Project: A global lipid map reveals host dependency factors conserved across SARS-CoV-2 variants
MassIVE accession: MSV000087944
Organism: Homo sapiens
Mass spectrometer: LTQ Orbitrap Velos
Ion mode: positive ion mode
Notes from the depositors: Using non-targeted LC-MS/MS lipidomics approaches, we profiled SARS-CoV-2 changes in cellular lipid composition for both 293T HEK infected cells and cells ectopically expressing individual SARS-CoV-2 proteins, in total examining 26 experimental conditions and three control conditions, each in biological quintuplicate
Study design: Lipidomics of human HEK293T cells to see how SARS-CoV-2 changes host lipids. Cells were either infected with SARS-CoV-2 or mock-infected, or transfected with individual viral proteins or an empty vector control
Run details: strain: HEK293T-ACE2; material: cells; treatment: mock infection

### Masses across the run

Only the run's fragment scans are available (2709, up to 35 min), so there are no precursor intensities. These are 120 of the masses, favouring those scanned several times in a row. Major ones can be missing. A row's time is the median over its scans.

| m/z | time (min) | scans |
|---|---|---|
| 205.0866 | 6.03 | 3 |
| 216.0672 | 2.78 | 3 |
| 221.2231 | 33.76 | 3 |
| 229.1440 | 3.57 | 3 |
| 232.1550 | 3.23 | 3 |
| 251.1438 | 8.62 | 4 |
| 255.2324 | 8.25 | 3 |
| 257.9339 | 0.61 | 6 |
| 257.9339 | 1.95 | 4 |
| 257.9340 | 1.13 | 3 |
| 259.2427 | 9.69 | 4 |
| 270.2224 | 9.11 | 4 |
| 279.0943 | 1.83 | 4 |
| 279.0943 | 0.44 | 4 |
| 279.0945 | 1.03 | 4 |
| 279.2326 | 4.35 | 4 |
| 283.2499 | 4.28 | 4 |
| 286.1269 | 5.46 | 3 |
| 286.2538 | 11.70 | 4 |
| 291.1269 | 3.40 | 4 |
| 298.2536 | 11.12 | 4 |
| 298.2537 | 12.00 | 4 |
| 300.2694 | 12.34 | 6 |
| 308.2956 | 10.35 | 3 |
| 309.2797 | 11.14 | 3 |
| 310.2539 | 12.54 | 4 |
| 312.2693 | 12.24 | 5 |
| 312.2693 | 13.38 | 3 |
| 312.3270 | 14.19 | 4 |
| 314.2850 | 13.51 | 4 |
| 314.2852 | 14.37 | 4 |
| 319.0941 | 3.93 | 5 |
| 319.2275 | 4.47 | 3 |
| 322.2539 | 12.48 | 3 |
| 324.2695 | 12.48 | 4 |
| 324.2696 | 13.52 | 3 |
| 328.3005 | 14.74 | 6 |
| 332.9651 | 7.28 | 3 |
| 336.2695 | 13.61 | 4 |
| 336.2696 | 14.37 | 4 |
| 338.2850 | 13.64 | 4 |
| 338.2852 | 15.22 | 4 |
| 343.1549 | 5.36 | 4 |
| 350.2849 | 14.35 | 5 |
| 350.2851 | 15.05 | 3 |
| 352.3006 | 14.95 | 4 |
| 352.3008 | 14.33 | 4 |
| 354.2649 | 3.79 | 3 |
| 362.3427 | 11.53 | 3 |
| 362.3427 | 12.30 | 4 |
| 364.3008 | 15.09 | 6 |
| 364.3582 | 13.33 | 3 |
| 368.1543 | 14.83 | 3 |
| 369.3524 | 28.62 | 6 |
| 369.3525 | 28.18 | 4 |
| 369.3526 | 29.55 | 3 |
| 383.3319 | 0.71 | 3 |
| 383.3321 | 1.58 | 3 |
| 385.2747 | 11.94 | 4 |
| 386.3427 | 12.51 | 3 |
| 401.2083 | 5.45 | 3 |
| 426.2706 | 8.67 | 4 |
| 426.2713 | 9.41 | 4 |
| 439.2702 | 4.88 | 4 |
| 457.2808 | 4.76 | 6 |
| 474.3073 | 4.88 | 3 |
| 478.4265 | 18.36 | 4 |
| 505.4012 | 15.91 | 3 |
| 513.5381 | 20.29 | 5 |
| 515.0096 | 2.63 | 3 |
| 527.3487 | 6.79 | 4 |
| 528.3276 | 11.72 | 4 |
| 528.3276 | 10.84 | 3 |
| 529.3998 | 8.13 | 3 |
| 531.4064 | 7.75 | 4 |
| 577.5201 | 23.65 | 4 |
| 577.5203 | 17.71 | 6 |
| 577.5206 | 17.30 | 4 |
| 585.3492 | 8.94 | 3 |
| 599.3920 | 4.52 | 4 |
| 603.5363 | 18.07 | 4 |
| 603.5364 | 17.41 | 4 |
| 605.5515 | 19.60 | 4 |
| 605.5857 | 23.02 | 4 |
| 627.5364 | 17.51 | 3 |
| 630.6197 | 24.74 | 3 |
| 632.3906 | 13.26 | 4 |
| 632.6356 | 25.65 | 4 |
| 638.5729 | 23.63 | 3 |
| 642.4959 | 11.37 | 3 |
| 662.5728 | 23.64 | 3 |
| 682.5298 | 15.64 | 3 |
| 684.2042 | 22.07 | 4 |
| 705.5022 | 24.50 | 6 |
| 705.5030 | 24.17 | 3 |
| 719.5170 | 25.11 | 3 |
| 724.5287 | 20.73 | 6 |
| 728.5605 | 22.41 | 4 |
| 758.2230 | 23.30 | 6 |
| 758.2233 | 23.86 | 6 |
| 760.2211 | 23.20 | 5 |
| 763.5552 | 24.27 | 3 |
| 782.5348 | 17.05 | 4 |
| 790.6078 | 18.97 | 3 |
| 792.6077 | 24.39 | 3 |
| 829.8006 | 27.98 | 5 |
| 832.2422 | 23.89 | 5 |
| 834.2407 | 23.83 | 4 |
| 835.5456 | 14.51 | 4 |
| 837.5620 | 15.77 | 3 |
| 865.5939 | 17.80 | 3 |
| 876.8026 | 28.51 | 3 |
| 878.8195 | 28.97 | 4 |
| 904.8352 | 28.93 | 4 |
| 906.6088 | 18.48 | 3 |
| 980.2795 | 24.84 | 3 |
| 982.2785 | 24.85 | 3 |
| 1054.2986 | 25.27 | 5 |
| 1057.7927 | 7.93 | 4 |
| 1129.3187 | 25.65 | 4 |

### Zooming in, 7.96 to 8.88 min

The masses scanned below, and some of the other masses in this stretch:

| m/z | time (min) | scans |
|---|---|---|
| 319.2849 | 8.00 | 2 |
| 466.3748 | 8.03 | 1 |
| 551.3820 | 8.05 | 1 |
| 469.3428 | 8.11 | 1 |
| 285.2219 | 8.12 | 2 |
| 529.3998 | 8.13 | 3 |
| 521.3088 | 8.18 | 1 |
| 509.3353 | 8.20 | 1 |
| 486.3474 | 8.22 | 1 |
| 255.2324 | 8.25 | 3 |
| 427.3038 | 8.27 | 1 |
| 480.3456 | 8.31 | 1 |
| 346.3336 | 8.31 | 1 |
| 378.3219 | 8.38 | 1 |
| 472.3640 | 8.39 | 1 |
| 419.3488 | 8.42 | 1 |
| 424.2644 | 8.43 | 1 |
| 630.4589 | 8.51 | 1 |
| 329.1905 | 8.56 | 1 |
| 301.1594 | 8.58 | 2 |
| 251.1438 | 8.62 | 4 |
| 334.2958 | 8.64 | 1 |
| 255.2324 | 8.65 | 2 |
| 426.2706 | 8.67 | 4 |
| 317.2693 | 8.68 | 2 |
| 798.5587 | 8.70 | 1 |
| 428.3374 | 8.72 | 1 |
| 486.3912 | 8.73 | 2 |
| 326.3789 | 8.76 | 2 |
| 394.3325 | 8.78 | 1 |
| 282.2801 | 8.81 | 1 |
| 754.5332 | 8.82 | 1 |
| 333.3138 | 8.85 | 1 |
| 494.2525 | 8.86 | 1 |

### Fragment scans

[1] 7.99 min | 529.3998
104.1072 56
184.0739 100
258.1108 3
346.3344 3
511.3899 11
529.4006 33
Tentative formulas, best first: C25H58N2O7P+, score 0.52. If C25H58N2O7P+: fragment formulas: 511.3899 C25H56N2O6P+, 184.0739 C5H15NO4P+, 104.1072 C5H14NO+. Neutral losses: H2O to 511.3899.

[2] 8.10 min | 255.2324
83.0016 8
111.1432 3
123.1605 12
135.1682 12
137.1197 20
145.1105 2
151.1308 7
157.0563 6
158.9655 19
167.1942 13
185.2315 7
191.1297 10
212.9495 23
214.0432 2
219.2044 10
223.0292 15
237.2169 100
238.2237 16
Composition C16H31O2+; not identified further. This scan alone may not settle the call. Much of the strong signal is not assigned to this ion.

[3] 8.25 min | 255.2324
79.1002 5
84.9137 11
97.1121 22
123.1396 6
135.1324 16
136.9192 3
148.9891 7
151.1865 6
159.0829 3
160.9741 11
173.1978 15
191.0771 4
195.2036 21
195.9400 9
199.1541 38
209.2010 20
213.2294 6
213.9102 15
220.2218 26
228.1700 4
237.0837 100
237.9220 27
Best ion formula, uncertain: C16H31O2+. This scan alone may not settle the call. Much of the strong signal is not assigned to this ion.

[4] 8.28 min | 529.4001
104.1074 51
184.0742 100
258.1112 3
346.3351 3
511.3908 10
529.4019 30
Tentative formulas, best first: C32H53N2O4+, score 0.65; C25H58N2O7P+, score 0.34. If right, neutral C32H52N2O4, [M+H]+. If C32H53N2O4+: fragments: 511.3908 C32H51N2O3+, 104.1074 C5H14NO+. Neutral losses: H2O to 511.3908.

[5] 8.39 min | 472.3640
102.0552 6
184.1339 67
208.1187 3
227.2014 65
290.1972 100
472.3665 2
Composition C26H50NO6+; not identified further. Estimated probability 0.93.
Fragment ions: 102.0552 = C4H8NO2+; 184.1339 = C10H18NO2+; 227.2014 = C14H27O2+; 290.1972 = C14H28NO5+; 472.3665 = C26H50NO6+ precursor

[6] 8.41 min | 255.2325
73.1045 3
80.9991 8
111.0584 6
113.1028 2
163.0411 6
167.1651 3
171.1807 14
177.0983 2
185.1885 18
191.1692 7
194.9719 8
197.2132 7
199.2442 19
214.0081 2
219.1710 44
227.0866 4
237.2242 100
C16H31O2+; most likely C16H30O2 as [M+H]+. No structure assigned.

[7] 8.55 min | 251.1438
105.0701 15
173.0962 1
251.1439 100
Composition C18H19O+; not identified further. Estimated probability 0.98.
Fragment ions: 105.0701 = C8H9+; 251.1439 = C18H19O+ precursor

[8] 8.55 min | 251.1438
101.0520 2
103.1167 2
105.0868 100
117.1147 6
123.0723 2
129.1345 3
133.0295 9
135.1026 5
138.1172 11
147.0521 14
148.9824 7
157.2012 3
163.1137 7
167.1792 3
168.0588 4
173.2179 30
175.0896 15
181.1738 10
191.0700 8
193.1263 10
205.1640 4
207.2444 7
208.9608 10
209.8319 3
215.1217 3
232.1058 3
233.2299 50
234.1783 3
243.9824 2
Composition C18H19O+; not identified further. This scan alone may not settle the call. Much of the strong signal is not assigned to this ion.

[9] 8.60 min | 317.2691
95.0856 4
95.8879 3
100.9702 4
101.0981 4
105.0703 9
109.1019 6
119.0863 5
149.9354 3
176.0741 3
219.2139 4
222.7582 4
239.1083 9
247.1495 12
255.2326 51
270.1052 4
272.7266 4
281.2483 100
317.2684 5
C18H37O4+; most likely C18H36O4 as [M+H]+. No structure assigned. Estimated probability 0.96.
Fragment ions: 105.0703 = C8H9+; 109.1019 = C8H13+; 119.0863 = C9H11+; 255.2326 = C16H31O2+ (C2H6O2 lost); 281.2483 = C18H33O2+ (2 H2O lost); 317.2684 = C18H37O4+ precursor
Structure candidates for C18H36O4 [M+H]+, most likely first: 16% 9,10-Dihydroxystearic acid, CCCCCCCCC(O)C(O)CCCCCCCC(=O)O; 9% 2-hydroxyethyl 10-hydroxyhexadecanoate, CCCCCCC(O)CCCCCCCCC(=O)OCCO; 4% O=C(CCCCCCCCCCCCCCCO)OCCO (in silico); 71% not listed

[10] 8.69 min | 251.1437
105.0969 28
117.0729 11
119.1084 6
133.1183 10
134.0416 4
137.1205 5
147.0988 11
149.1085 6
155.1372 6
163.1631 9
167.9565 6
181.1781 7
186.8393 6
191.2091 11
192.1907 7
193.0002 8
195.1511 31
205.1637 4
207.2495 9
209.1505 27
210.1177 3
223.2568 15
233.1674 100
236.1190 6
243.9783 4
Composition C18H19O+; not identified further. This scan alone may not settle the call. Much of the strong signal is not assigned to this ion.

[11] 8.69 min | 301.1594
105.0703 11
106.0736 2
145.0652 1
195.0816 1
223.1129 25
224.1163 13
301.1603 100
C22H21O+; most likely C22H20O as [M+H]+. No structure assigned. Estimated probability 0.89.
Fragment ions: 105.0703 = C8H9+; 223.1129 = C16H15O+ (C6H6 lost); 301.1603 = C22H21O+ precursor

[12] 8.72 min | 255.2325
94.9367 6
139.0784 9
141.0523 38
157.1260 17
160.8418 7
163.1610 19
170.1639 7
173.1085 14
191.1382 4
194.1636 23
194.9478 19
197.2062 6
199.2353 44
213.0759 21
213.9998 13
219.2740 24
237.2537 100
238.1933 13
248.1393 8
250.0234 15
Composition C16H31O2+; not identified further. This scan alone may not settle the call. Much of the strong signal is not assigned to this ion.

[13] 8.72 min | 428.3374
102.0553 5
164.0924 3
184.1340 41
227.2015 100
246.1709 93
Formula only (level 4): ion C24H46NO5+; adduct uncertain.
Fragment ions: 102.0553 = C4H8NO2+; 184.1340 = C10H18NO2+; 227.2015 = C14H27O2+; 246.1709 = C12H24NO4+

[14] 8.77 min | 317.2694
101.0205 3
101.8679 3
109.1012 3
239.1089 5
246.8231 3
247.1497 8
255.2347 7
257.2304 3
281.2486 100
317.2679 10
Best ion formula, uncertain: C18H37O4+. This scan alone may not settle the call. Estimated probability 0.69.
Fragment ions: 281.2486 = C18H33O2+ (2 H2O lost); 317.2679 = C18H37O4+ precursor
Structure candidates for C18H36O4 [M+H]+, most likely first: 14% 9,10-Dihydroxystearic acid, CCCCCCCCC(O)C(O)CCCCCCCC(=O)O; 3% 9,18-dihydroxyoctadecanoic acid, O=C(O)CCCCCCCC(O)CCCCCCCCCO; 83% not listed

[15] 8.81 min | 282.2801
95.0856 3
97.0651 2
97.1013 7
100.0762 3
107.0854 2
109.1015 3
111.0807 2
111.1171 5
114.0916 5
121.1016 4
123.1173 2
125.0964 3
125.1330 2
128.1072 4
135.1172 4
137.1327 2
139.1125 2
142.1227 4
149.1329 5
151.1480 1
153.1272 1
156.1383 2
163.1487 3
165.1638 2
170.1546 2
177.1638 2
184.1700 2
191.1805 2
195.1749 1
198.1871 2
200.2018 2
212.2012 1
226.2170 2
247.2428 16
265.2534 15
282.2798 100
Tentatively the lipid FA 18:1 amide (C18H35NO, [M+H]+). Estimated probability 0.61.
Fragment ions: 95.0856 = C7H11+; 97.0651 = C6H9O+; 97.1013 = C7H13+; 100.0762 = C5H10NO+; 107.0854 = C8H11+; 109.1015 = C8H13+; 111.0807 = C7H11O+; 111.1171 = C8H15+; 114.0916 = C6H12NO+; 121.1016 = C9H13+; 123.1173 = C9H15+; 125.0964 = C8H13O+; 125.1330 = C9H17+; 128.1072 = C7H14NO+; 135.1172 = C10H15+; 137.1327 = C10H17+; 139.1125 = C9H15O+; 142.1227 = C8H16NO+; 149.1329 = C11H17+; 151.1480 = C11H19+; 153.1272 = C10H17O+; 156.1383 = C9H18NO+; 165.1638 = C12H21+; 170.1546 = C10H20NO+; 184.1700 = C11H22NO+ (C7H14 lost); 195.1749 = C13H23O+ (C5H13N lost); 200.2018 = C12H26NO+ (C6H10 lost); 212.2012 = C13H26NO+ (C5H10 lost); 226.2170 = C14H28NO+ (C4H8 lost); 247.2428 = C18H31+ (H2O + NH3 lost); 265.2534 = C18H33O+ (NH3 lost); 282.2798 = C18H36NO+ precursor

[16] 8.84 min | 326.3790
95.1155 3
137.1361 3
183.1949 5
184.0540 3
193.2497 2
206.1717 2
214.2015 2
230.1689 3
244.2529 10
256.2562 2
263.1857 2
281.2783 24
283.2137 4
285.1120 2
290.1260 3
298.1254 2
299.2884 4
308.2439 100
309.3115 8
Best ion formula, uncertain: C22H48N+. Much of the strong signal is not assigned to this ion.

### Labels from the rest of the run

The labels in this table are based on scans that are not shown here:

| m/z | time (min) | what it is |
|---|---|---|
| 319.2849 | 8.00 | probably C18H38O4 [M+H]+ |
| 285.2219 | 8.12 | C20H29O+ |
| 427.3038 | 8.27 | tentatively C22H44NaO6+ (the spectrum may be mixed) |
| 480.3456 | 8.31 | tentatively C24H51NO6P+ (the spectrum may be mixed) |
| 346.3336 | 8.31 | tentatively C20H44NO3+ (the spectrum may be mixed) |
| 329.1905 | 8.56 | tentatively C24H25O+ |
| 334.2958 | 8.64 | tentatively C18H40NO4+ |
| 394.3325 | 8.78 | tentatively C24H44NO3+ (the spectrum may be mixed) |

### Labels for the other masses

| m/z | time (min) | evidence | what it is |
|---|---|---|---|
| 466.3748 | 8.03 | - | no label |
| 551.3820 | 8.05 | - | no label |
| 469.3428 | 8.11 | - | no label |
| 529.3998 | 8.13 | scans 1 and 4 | no label |
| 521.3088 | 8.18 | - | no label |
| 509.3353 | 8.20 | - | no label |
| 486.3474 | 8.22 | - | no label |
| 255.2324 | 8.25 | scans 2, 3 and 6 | probably C16H30O2 [M+H]+ |
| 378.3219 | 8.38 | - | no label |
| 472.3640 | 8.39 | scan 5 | C26H50NO6+ |
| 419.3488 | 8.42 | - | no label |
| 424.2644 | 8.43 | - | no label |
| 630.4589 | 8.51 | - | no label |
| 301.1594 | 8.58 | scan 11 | probably C22H20O [M+H]+ |
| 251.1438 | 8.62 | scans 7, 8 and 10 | C18H19O+ |
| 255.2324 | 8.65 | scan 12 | probably C16H31O2+ (the spectrum may be mixed) |
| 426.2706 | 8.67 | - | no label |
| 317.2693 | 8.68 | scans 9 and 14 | probably C18H36O4 [M+H]+ |
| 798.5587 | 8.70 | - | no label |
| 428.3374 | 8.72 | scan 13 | C24H46NO5+ |
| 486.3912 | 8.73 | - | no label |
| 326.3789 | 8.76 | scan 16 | tentatively C22H48N+ (the spectrum may be mixed) |
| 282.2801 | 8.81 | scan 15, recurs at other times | tentatively FA 18:1 amide, C18H35NO [M+H]+, usually a lab contaminant (perhaps background, or a peak's tail) |
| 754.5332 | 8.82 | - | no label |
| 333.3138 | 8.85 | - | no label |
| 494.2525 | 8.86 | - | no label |